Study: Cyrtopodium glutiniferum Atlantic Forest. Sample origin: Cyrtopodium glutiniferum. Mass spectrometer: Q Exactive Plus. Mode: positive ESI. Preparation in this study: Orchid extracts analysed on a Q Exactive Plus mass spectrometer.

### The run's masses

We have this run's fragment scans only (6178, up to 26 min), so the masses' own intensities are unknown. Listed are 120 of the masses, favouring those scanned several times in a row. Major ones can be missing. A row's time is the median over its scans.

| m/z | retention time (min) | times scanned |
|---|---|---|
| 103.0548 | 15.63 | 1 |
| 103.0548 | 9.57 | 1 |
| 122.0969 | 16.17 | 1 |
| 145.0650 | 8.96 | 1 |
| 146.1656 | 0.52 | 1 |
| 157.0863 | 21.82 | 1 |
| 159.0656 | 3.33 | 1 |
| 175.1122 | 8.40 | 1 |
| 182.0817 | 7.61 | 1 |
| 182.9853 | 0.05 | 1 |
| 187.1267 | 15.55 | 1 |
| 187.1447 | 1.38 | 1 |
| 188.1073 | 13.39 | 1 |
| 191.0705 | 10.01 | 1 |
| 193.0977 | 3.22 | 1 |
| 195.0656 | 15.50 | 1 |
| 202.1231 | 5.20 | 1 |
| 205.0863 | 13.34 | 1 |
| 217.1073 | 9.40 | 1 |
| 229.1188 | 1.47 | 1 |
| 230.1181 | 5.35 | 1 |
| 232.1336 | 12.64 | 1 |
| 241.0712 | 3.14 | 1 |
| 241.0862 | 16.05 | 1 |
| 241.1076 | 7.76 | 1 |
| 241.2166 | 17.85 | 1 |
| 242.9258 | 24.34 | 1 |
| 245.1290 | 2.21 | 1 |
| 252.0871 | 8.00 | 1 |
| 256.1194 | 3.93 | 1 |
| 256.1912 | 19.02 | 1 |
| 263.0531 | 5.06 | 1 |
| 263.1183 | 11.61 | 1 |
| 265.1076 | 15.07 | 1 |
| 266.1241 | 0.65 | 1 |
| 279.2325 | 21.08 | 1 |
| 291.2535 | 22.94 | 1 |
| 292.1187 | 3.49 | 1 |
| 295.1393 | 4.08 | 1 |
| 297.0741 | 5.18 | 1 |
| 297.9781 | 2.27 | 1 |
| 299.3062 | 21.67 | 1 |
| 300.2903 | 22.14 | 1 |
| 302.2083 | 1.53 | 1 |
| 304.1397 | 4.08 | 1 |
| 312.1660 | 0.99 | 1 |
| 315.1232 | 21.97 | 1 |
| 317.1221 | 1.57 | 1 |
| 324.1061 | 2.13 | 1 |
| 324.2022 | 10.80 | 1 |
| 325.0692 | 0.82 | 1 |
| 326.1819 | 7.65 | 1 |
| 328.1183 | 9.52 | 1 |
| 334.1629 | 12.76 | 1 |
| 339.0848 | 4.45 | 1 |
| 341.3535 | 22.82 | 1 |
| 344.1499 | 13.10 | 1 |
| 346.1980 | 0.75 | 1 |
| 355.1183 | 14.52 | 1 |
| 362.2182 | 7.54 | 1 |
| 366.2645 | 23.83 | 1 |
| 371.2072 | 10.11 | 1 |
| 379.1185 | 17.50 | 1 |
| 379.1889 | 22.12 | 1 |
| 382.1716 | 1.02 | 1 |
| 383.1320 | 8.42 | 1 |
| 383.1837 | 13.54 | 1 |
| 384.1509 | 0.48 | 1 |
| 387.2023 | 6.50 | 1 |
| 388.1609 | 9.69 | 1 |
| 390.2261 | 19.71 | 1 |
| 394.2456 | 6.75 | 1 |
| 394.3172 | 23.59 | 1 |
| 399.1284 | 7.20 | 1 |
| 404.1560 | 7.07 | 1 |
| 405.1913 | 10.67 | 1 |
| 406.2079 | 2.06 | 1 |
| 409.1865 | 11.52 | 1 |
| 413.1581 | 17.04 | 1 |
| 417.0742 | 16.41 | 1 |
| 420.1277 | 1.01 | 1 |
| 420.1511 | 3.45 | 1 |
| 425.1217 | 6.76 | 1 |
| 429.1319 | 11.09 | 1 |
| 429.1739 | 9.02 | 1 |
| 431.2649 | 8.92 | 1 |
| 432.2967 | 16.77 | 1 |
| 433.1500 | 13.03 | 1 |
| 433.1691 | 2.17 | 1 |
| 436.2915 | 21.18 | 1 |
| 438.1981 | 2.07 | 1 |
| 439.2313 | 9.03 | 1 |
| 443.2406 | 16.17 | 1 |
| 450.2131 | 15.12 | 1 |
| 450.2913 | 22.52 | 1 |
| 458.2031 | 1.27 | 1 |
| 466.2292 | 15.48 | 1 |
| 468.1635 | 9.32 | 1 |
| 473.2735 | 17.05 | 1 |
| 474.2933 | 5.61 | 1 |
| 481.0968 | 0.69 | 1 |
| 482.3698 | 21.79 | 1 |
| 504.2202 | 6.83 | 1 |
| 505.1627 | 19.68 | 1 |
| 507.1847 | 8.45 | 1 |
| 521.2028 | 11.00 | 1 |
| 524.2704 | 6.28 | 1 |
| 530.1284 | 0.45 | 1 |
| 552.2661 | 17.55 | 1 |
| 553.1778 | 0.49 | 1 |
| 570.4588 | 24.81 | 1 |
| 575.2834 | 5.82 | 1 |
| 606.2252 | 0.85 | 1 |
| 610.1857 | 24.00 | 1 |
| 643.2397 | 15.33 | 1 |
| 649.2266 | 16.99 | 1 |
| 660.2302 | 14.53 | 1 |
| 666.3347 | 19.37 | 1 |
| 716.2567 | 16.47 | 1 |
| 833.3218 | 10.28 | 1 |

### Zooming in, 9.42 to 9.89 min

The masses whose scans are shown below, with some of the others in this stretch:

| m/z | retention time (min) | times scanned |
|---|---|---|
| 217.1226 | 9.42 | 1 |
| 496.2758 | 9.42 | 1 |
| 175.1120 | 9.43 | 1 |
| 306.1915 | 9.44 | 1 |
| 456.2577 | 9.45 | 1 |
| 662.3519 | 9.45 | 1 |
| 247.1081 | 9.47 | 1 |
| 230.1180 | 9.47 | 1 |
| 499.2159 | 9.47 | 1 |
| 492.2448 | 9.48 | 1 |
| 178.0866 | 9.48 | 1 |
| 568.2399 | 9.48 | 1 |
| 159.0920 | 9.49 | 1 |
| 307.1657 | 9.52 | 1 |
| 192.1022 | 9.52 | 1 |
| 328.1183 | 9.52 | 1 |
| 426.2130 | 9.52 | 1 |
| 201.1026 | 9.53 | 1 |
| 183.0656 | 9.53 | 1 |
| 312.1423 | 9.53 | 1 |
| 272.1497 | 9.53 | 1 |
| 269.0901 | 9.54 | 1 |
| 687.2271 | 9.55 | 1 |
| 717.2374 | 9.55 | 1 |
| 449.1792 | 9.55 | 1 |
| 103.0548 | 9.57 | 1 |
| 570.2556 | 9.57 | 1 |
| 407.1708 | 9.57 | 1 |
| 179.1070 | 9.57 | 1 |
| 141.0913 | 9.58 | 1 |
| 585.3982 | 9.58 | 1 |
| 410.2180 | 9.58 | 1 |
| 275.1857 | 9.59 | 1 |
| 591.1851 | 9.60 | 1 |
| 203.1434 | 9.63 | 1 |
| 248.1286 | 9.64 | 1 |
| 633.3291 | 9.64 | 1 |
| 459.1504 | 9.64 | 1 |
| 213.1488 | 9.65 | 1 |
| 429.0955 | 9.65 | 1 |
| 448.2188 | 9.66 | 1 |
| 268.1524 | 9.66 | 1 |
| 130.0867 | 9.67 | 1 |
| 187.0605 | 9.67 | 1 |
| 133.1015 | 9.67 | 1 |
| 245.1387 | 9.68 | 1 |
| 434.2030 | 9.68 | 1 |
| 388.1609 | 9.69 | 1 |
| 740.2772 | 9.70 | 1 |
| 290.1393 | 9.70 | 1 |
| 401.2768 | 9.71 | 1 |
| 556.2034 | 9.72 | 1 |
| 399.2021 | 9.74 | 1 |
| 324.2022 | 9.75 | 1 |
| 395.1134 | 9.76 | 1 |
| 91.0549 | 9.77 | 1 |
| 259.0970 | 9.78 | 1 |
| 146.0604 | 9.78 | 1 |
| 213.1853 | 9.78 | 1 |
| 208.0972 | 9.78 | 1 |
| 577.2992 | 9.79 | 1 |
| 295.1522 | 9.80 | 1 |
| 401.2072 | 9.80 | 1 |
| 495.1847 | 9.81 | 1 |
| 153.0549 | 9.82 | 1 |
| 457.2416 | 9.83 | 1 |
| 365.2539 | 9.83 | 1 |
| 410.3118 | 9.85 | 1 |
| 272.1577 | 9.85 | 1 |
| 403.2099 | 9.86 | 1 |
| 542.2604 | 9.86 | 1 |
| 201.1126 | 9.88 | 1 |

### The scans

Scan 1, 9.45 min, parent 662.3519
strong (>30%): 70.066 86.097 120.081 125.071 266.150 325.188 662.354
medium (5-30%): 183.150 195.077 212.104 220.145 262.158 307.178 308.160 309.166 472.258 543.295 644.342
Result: Likely formula C31H47N7O9 ([M+H]+, ion C31H48N7O9+). Estimated probability 0.99.
Assigned peaks:
- 662.354 C31H48N7O9+ precursor
- 644.342 C31H46N7O8+ (loss of H2O)
- 543.295 C27H39N6O6+ (loss of C4H9NO3)
- 307.178 C15H23N4O3+
- 220.145 C12H18N3O+
- 212.104 C9H14N3O3+
- 195.077 C9H11N2O3+
- 183.150 C10H19N2O+
- 125.071 C6H9N2O+
- 120.081 C8H10N+
- 86.097 C5H12N+
- 70.066 C4H8N+

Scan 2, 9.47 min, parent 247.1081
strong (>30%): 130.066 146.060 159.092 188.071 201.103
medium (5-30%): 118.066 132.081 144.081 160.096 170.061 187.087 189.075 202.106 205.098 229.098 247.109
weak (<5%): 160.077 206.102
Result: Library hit: N-Acetyltryptophan; C13H14N2O3; [M+H]+; CC(O)=NC(Cc1c[nH]c2ccccc12)C(=O)O.
Assigned peaks:
- 247.109 C13H15N2O3+ precursor
- 229.098 C13H13N2O2+ (loss of H2O)
- 205.098 C11H13N2O2+ (loss of C2H2O)
- 201.103 C12H13N2O+ (loss of CH2O2)
- 188.071 C11H10NO2+ (loss of C2H5NO)
- 187.087 C11H11N2O+ (loss of C2H4O2)
- 170.061 C11H8NO+ (loss of C2H7NO2)
- 160.077 C10H10NO+ (loss of C3H5NO2)
- 159.092 C10H11N2+ tryptophan immonium
- 146.060 C9H8NO+ (loss of C4H7NO2)
- 144.081 C10H10N+ (loss of C3H5NO3)
- 132.081 C9H10N+ (loss of C4H5NO3)
- 130.066 C9H8N+ indolylmethyl (quinolinium)
- 118.066 C8H8N+ (loss of C5H7NO3)

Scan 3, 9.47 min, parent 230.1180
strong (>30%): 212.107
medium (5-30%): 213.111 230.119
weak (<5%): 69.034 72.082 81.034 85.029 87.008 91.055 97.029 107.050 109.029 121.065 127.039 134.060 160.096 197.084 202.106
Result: Likely formula C14H15NO2 ([M+H]+, ion C14H16NO2+). Estimated probability 0.97.
Assigned peaks:
- 230.119 C14H16NO2+ precursor
- 212.107 C14H14NO+ (loss of H2O)
- 69.034 C4H5O+ (loss of C10H11NO)
Structure candidates for C14H15NO2 [M+H]+, most likely first:
- 4-[(2-hydroxy-2-phenylethyl)amino]phenol, Oc1ccc(NCC(O)c2ccccc2)cc1 0.19
- something else 0.81

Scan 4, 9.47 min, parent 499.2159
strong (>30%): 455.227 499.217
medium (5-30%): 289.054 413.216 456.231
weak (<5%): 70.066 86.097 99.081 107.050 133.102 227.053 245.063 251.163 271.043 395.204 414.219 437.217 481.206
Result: Likely formula C22H36O11 ([M+Na]+, ion C22H36NaO11+). Estimated probability 0.95.
Assigned peaks:
- 499.217 C22H36NaO11+ precursor
- 455.227 C21H36NaO9+ (loss of CO2)
- 437.217 C21H34NaO8+ (loss of CH2O3)
- 413.216 C19H34NaO8+ (loss of C3H2O3)
- 289.054 C9H14NaO9+
- 251.163 C13H24NaO3+

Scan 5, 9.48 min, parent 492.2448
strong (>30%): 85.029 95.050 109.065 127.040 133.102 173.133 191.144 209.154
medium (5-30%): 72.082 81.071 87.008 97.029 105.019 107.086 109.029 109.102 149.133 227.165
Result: The ion is C22H38NO11+. Estimated probability 1.00.
Assigned peaks:
- 227.165 C13H23O3+
- 209.154 C13H21O2+
- 191.144 C13H19O+
- 173.133 C13H17+
- 149.133 C11H17+
- 133.102 C10H13+
- 127.040 C6H7O3+
- 109.102 C8H13+
- 109.065 C7H9O+
- 109.029 C6H5O2+
- 107.086 C8H11+
- 105.019 C3H5O4+
- 97.029 C5H5O2+
- 95.050 C6H7O+
- 87.008 C3H3O3+
- 85.029 C4H5O2+
- 81.071 C6H9+

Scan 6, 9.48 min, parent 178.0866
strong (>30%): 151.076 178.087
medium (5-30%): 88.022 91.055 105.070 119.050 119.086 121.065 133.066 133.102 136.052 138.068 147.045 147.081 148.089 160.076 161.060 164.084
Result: The ion is C10H12NO2+. Estimated probability 0.99.
Assigned peaks:
- 178.087 C10H12NO2+ precursor
- 161.060 C10H9O2+ (loss of NH3)
- 160.076 C10H10NO+ (loss of H2O)
- 151.076 C9H11O2+ (loss of HCN)
- 147.045 C9H7O2+ (loss of CH5N)
- 138.068 C8H10O2+•
- 136.052 C8H8O2+•
- 133.066 C9H9O+ (loss of CH3NO)
- 121.065 C8H9O+ (loss of C2H3NO)
- 119.086 C9H11+ (loss of CHNO2)
- 119.050 C8H7O+ (loss of C2H5NO)
- 105.070 C8H9+ (loss of C2H3NO2)
- 91.055 C7H7+ (loss of C3H5NO2)

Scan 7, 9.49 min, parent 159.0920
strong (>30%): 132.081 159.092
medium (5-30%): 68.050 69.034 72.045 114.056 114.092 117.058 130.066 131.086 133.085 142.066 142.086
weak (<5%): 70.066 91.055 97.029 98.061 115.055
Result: Likely formula C10H10N2 ([M+H]+, ion C10H11N2+). Estimated probability 0.99.
Assigned peaks:
- 159.092 C10H11N2+ precursor
- 142.066 C10H8N+ (loss of NH3)
- 132.081 C9H10N+ (loss of HCN)
- 130.066 C9H8N+ (loss of CH3N)
- 115.055 C9H7+ (loss of CH4N2)
- 91.055 C7H7+ (loss of C3H4N2)
- 70.066 C4H8N+ (loss of C6H3N)
- 68.050 C4H6N+ (loss of C6H5N)
Structure candidates for C10H10N2 [M+H]+, most likely first:
- 1,5-Naphthalenediamine, Nc1cccc2c(N)cccc12 0.28
- 4-(4-methyl-2-pyridinyl)but-3-enenitrile, Cc1ccnc(C=CCC#N)c1 0.04
- 4-(2-aminophenyl)but-3-enenitrile, N#CCC=Cc1ccccc1N 0.04
- something else 0.64

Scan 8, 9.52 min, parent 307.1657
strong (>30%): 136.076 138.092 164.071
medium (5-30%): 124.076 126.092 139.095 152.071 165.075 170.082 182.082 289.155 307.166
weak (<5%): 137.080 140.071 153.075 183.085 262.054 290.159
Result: The ion is C16H23N2O4+. Estimated probability 0.99.
Assigned peaks:
- 307.166 C16H23N2O4+ precursor
- 289.155 C16H21N2O3+ (loss of H2O)
- 182.082 C9H12NO3+ (loss of C7H11NO)
- 170.082 C8H12NO3+ (loss of C8H11NO)
- 164.071 C9H10NO2+ (loss of C7H13NO2)
- 152.071 C8H10NO2+ (loss of C8H13NO2)
- 138.092 C8H12NO+ (loss of C8H11NO3)
- 136.076 C8H10NO+ (loss of C8H13NO3)
- 126.092 C7H12NO+ (loss of C9H11NO3)
- 124.076 C7H10NO+ (loss of C9H13NO3)

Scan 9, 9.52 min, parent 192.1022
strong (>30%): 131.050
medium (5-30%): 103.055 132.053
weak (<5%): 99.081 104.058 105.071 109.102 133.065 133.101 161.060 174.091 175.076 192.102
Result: The ion is C11H14NO2+. Estimated probability 1.00.
Assigned peaks:
- 192.102 C11H14NO2+ precursor
- 131.050 C9H7O+ (loss of C2H7NO)
- 103.055 C8H7+ (loss of C3H7NO2)

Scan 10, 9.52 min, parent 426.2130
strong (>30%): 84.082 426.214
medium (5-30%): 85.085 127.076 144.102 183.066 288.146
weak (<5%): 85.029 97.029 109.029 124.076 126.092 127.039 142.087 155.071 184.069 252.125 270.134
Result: Likely formula C21H31NO8 ([M+H]+, ion C21H32NO8+). Estimated probability 0.90.
Assigned peaks:
- 426.214 C21H32NO8+ precursor
- 288.146 C13H22NO6+ (loss of C8H10O2)
- 183.066 C9H11O4+
- 144.102 C7H14NO2+
- 127.076 C7H11O2+
- 84.082 C5H10N+

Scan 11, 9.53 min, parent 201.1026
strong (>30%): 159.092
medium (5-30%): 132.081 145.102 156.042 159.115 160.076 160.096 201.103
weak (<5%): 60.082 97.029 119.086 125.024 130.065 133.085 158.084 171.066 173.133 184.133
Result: The ion is C12H13N2O+. Estimated probability 0.99.
Assigned peaks:
- 201.103 C12H13N2O+ precursor
- 160.076 C10H10NO+ (loss of C2H3N)
- 159.092 C10H11N2+ (loss of C2H2O)
- 145.102 C11H13+ (loss of CN2O)
- 132.081 C9H10N+ (loss of C3H3NO)
- 130.065 C9H8N+ (loss of C3H5NO)

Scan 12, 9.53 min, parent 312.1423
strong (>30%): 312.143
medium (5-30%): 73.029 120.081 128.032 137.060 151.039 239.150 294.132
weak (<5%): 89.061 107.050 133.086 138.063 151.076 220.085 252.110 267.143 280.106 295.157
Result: Likely formula C13H23NO6 ([M+Na]+, ion C13H23NNaO6+). Estimated probability 0.94.
Assigned peaks:
- 312.143 C13H23NNaO6+ precursor
- 294.132 C13H21NNaO5+ (loss of H2O)
- 151.076 C9H11O2+
- 151.039 C8H7O3+
- 137.060 C8H9O2+
- 133.086 C6H13O3+ (loss of C7H10NNaO3)
- 128.032 C3H7NNaO3+ (loss of C10H16O3)
- 120.081 C8H10N+
- 107.050 C7H7O+
- 89.061 C4H9O2+
- 73.029 C3H5O2+
Structure candidates for C13H23NO6 [M+Na]+, most likely first:
- O=C(O)CCCCCCCCC(=O)NC(CO)C(=O)O (in silico) 0.18
- something else 0.82

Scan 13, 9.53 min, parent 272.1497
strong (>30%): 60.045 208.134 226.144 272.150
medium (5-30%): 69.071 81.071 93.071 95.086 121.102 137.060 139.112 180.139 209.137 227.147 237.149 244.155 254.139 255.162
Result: Comes out with scan 12, and together they fit one molecule, C13H23NO6, as [M+Na]+ there and [M+H-H2O]+ here. The ion is then C13H22NO5+.
Assigned peaks:
- 272.150 C13H22NO5+ precursor
- 254.139 C13H20NO4+ (loss of H2O)
- 244.155 C12H22NO4+ (loss of CO)
- 226.144 C12H20NO3+ (loss of CH2O2)
- 208.134 C12H18NO2+ (loss of CH2O2 + H2O)
- 180.139 C11H18NO+ (loss of C2H4O4)
- 139.112 C9H15O+ (loss of C4H7NO4)
- 137.060 C8H9O2+ (loss of C5H13NO3)
- 121.102 C9H13+ (loss of C4H9NO5)
- 95.086 C7H11+ (loss of C6H11NO5)
- 93.071 C7H9+ (loss of C6H13NO5)
- 81.071 C6H9+ (loss of C7H13NO5)
- 69.071 C5H9+
- 60.045 C2H6NO+

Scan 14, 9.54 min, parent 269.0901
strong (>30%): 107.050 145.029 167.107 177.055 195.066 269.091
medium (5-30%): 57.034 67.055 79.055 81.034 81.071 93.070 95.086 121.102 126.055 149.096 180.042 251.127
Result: Appears at about the same time as scan 2, and the two masses fit one molecule, C13H14N2O3, as [M+H]+ there and [M+Na]+ here. That would make the ion C13H14N2NaO3+.
Assigned peaks:
- 269.091 C13H14N2NaO3+ precursor
- 195.066 C11H10NNaO+•
- 180.042 C10H7NNaO+ (loss of C3H7NO2)
- 177.055 C10H9O3+ (loss of C3H5N2Na)
- 149.096 C10H13O+ (loss of C3HN2NaO2)
- 145.029 C9H5O2+ (loss of C4H9N2NaO)
- 126.055 C6H8NO2+ (loss of C7H6NNaO)
- 121.102 C9H13+ (loss of C4HN2NaO3)
- 107.050 C7H7O+ (loss of C6H7N2NaO2)
- 95.086 C7H11+ (loss of C6H3N2NaO3)
- 93.070 C7H9+ (loss of C6H5N2NaO3)
- 81.071 C6H9+ (loss of C7H5N2NaO3)
- 81.034 C5H5O+ (loss of C8H9N2NaO2)
- 79.055 C6H7+ (loss of C7H7N2NaO3)
- 67.055 C5H7+
- 57.034 C3H5O+

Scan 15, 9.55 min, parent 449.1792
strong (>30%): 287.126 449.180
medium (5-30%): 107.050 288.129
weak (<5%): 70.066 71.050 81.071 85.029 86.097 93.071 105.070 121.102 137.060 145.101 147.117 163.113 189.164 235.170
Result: Likely formula C21H30O9 ([M+Na]+, ion C21H30NaO9+). Estimated probability 0.98.
Assigned peaks:
- 449.180 C21H30NaO9+ precursor
- 287.126 C15H20NaO4+ (loss of C6H10O5)
- 147.117 C11H15+
- 137.060 C8H9O2+
- 121.102 C9H13+
- 107.050 C7H7O+
- 93.071 C7H9+
- 85.029 C4H5O2+
- 81.071 C6H9+

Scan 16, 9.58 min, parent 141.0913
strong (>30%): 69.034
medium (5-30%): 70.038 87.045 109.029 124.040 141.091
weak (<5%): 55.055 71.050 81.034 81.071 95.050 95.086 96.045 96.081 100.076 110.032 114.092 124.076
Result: The ion is C8H13O2+. Estimated probability 1.00.
Assigned peaks:
- 141.091 C8H13O2+ precursor
- 87.045 C4H7O2+ (loss of C4H6)
- 69.034 C4H5O+ (loss of C4H8O)

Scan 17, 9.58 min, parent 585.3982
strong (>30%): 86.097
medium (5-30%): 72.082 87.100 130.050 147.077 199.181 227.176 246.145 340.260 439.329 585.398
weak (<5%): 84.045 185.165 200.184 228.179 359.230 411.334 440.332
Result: Likely formula C28H52N6O7 ([M+H]+, ion C28H53N6O7+). Estimated probability 1.00. Class: Carboxylic acids and derivatives.
Assigned peaks:
- 585.398 C28H53N6O7+ precursor
- 439.329 C23H43N4O4+ (loss of C5H10N2O3)
- 359.230 C16H31N4O5+
- 246.145 C10H20N3O4+
- 227.176 C12H23N2O2+
- 199.181 C11H23N2O+
- 185.165 C10H21N2O+
- 147.077 C5H11N2O3+
- 130.050 C5H8NO3+
- 86.097 C5H12N+
- 72.082 C4H10N+

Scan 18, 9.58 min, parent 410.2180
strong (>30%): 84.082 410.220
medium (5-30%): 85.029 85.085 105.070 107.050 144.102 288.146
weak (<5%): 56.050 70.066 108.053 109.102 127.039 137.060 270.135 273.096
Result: Tentative composition C21H32NO7+. Estimated probability 0.61.
Assigned peaks:
- 410.220 C21H32NO7+ precursor
- 288.146 C13H22NO6+ (loss of C8H10O)
- 144.102 C7H14NO2+
- 107.050 C7H7O+
- 105.070 C8H9+
- 85.029 C4H5O2+
- 84.082 C5H10N+

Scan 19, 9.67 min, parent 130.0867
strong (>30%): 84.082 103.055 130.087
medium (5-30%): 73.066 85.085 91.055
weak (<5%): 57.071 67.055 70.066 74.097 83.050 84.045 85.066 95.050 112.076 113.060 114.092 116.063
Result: Likely formula C6H11NO2 ([M+H]+, ion C6H12NO2+). Estimated probability 0.91.
Assigned peaks:
- 130.087 C6H12NO2+ precursor
- 95.050 C6H7O+ (loss of H2O + NH3)
- 84.082 C5H10N+ (loss of CH2O2)
- 74.097 C4H12N+ (loss of C2O2)
- 73.066 C4H9O+ (loss of C2H3NO)

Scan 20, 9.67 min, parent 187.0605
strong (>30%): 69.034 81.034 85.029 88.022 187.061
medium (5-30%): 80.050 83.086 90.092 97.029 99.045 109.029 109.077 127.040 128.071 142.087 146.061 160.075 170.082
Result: The ion is C8H11O5+. Estimated probability 0.94.
Assigned peaks:
- 187.061 C8H11O5+ precursor
- 127.040 C6H7O3+ (loss of C2H4O2)
- 109.029 C6H5O2+ (loss of C2H6O3)
- 99.045 C5H7O2+ (loss of C3H4O3)
- 97.029 C5H5O2+ (loss of C3H6O3)
- 85.029 C4H5O2+ (loss of C4H6O3)
- 81.034 C5H5O+ (loss of C3H6O4)
- 69.034 C4H5O+ (loss of C4H6O4)
Structure candidates for C8H12O6 [M+H-H2O]+, most likely first:
- CC(=O)OC1C(O)C2COC(O2)C1O 0.13
- CC(=O)OC1C2OCC(O2)C(O)C1O 0.12
- something else 0.75

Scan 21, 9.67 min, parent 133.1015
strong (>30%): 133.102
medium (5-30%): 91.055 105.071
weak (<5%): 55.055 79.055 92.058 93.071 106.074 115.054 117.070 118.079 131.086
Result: The ion is C10H13+. Estimated probability 1.00.
Assigned peaks:
- 133.102 C10H13+ precursor
- 117.070 C9H9+ (loss of CH4)
- 105.071 C8H9+ (loss of C2H4)
- 93.071 C7H9+ (loss of C3H4)
- 91.055 C7H7+ (loss of C3H6)
- 79.055 C6H7+ (loss of C4H6)

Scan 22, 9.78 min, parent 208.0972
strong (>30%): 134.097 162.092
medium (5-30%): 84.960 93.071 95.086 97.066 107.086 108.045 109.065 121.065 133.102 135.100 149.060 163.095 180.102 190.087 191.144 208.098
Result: Likely formula C11H13NO3 ([M+H]+, ion C11H14NO3+). Estimated probability 0.84.
Assigned peaks:
- 208.098 C11H14NO3+ precursor
- 190.087 C11H12NO2+ (loss of H2O)
- 180.102 C10H14NO2+ (loss of CO)
- 162.092 C10H12NO+ (loss of CH2O2)
- 149.060 C9H9O2+ (loss of C2H5NO)
- 134.097 C9H12N+ (loss of C2H2O3)
- 133.102 C10H13+ (loss of CHNO3)
- 121.065 C8H9O+ (loss of C3H5NO2)
- 109.065 C7H9O+ (loss of C4H5NO2)
- 108.045 C6H6NO+ (loss of C5H8O2)
- 107.086 C8H11+ (loss of C3H3NO3)
- 97.066 C6H9O+ (loss of C5H5NO2)
- 95.086 C7H11+ (loss of C4H3NO3)
- 93.071 C7H9+ (loss of C4H5NO3)
Structure candidates for C11H13NO3 [M+H]+, most likely first:
- CC(C)C1C(=O)OCc2ccc(C=O)n21 0.19
- 2-formamido-3-phenylbutanoic acid, CC(c1ccccc1)C(NC=O)C(=O)O 0.04
- something else 0.77

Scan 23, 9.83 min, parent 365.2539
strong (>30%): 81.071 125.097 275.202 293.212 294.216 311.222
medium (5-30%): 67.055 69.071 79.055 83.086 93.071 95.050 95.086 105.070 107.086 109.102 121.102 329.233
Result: Likely formula C18H36O7 ([M+H]+, ion C18H37O7+). Estimated probability 0.99.
Assigned peaks:
- 275.202 C18H27O2+
- 125.097 C8H13O+
- 121.102 C9H13+
- 109.102 C8H13+
- 107.086 C8H11+
- 105.070 C8H9+
- 95.086 C7H11+
- 95.050 C6H7O+
- 93.071 C7H9+
- 83.086 C6H11+
- 81.071 C6H9+
- 79.055 C6H7+
- 69.071 C5H9+
- 67.055 C5H7+
Structure candidates for C18H36O7 [M+H]+, most likely first:
- 9,10,12,13,18-pentahydroxyoctadecanoic acid, O=C(O)CCCCCCCC(O)C(O)CC(O)C(O)CCCCCO 0.10
- something else 0.90

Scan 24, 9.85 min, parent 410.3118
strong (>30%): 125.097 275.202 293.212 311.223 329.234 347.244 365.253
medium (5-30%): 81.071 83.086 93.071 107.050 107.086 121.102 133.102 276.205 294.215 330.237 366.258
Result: Candidate ion formulas, none certain: C20H44NO7+, score 0.61. Under C20H44NO7+: fragments: 347.244 C18H35O6+, 329.234 C18H33O5+, 311.223 C18H31O4+, 293.212 C18H29O3+, 133.102 C10H13+, 125.097 C8H13O+, 121.102 C9H13+, 107.086 C8H11+, 107.050 C7H7O+, 93.071 C7H9+, 83.086 C6H11+, 81.071 C6H9+.

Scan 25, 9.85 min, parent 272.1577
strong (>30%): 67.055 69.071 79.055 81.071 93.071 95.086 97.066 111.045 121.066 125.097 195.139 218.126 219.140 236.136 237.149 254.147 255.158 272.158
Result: Losses from the precursor: H2O to 254.147, 2 H2O to 236.136, 3 H2O to 218.126. Fragments with one fitting formula: 69.071 C5H9+.

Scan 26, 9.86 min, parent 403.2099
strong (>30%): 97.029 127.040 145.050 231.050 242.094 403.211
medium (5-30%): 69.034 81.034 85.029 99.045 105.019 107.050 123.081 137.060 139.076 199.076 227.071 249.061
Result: Elutes with scan 23, and together they fit one molecule, C18H36O7, as [M+H]+ there and [M+K]+ here. That would make the ion C18H36KO7+.
Assigned peaks:
- 403.211 C18H36KO7+ precursor
- 145.050 C6H9O4+
- 139.076 C8H11O2+
- 137.060 C8H9O2+
- 127.040 C6H7O3+
- 123.081 C8H11O+
- 107.050 C7H7O+
- 105.019 C3H5O4+
- 99.045 C5H7O2+
- 97.029 C5H5O2+
- 85.029 C4H5O2+
- 81.034 C5H5O+
- 69.034 C4H5O+

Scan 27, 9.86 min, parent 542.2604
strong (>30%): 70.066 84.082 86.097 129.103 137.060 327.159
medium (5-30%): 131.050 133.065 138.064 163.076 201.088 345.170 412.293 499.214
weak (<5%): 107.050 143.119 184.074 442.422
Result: The ion is C26H40NO11+. Estimated probability 0.90.
Assigned peaks:
- 163.076 C10H11O2+
- 137.060 C8H9O2+
- 133.065 C9H9O+
- 131.050 C9H7O+
- 107.050 C7H7O+

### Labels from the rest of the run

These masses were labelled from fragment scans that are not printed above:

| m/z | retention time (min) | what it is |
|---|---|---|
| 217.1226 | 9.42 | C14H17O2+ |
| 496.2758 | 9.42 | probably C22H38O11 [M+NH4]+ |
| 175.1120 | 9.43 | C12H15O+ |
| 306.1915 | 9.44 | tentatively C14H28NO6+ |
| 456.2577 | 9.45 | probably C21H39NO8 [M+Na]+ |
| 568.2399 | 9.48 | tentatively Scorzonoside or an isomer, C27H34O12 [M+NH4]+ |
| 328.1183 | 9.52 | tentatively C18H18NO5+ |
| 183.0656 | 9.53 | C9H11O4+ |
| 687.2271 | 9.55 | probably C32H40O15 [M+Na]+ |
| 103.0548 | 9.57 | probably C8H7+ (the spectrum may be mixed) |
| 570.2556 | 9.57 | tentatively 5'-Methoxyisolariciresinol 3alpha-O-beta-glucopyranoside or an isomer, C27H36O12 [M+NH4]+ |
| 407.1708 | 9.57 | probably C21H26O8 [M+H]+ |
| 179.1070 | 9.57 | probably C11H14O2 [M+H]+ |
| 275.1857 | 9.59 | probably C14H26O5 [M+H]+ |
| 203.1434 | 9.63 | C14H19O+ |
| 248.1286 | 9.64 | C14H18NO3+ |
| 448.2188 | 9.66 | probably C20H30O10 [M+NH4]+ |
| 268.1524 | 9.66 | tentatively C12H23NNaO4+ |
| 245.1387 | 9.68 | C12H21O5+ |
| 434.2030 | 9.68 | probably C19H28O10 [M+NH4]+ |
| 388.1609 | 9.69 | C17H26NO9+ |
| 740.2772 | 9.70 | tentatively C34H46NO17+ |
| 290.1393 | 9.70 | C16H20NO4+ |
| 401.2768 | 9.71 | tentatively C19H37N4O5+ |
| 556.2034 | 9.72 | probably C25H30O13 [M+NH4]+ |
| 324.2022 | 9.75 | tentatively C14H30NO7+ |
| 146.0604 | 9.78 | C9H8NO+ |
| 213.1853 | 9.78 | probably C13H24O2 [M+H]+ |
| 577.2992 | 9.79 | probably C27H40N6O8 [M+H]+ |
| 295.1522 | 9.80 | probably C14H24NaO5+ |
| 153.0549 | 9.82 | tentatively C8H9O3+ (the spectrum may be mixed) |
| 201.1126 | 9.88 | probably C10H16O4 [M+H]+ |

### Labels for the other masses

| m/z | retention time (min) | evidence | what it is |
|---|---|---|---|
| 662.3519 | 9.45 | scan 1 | probably C31H47N7O9 [M+H]+ |
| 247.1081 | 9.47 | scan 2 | putatively N-Acetyltryptophan, C13H14N2O3 [M+H]+ |
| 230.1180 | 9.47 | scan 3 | probably C14H15NO2 [M+H]+ |
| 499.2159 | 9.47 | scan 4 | probably C22H36O11 [M+Na]+ |
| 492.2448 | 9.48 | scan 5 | C22H38NO11+ |
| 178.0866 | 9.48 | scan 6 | C10H12NO2+ |
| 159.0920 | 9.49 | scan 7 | probably C10H10N2 [M+H]+ |
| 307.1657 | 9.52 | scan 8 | C16H23N2O4+ |
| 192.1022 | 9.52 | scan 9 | C11H14NO2+ |
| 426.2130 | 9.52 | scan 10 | probably C21H31NO8 [M+H]+ |
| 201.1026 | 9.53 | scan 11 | C12H13N2O+ |
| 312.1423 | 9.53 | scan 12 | probably C13H23NO6 [M+Na]+ |
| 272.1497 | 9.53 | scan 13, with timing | probably [M+H-H2O]+ of the molecule that gives 312.1423 (C13H23NO6) |
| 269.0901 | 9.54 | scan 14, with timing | probably [M+Na]+ of the molecule that gives 247.1081 (putatively N-Acetyltryptophan) |
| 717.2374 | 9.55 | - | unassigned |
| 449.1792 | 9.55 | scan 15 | probably C21H30O9 [M+Na]+ |
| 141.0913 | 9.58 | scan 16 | C8H13O2+ |
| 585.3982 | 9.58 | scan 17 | probably C28H52N6O7 [M+H]+ |
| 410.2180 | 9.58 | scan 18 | tentatively C21H32NO7+ |
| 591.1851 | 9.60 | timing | probably [M+K]+ of the molecule that gives 570.2556 (C27H36O12) |
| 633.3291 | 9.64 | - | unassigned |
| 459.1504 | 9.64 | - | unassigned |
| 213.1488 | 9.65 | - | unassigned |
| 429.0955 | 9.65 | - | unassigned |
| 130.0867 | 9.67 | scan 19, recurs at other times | probably C6H11NO2 [M+H]+ (perhaps background, or a peak's tail) |
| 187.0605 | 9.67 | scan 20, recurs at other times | C8H11O5+ (perhaps background, or a peak's tail) |
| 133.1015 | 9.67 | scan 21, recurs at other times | C10H13+ (perhaps background, or a peak's tail) |
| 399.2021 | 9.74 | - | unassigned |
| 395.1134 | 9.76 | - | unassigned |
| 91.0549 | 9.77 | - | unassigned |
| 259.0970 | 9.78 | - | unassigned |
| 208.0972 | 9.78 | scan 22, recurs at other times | probably C11H13NO3 [M+H]+ (perhaps background, or a peak's tail) |
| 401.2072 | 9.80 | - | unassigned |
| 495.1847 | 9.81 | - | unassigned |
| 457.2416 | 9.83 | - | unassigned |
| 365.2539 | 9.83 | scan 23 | probably C18H36O7 [M+H]+ |
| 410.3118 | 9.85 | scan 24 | unassigned |
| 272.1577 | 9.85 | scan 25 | unassigned |
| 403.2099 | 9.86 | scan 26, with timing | probably [M+K]+ of the molecule that gives 365.2539 (C18H36O7) |
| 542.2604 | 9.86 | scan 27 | C26H40NO11+ |

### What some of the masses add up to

- At 9.47 min, 2 masses probably come from one molecule, putatively N-Acetyltryptophan (C13H14N2O3): 247.1081 [M+H]+ and 269.0901 [M+Na]+.
- At 9.53 min, 2 masses probably come from one molecule, C13H23NO6: 312.1423 [M+Na]+ and 272.1497 [M+H-H2O]+.
- At 9.57 min, 2 masses probably come from one molecule, tentatively 5'-Methoxyisolariciresinol 3alpha-O-beta-glucopyranoside or an isomer (C27H36O12): 570.2556 [M+NH4]+ and 591.1851 [M+K]+.
- At 9.83 min, 2 masses probably come from one molecule, C18H36O7: 365.2539 [M+H]+ and 403.2099 [M+K]+.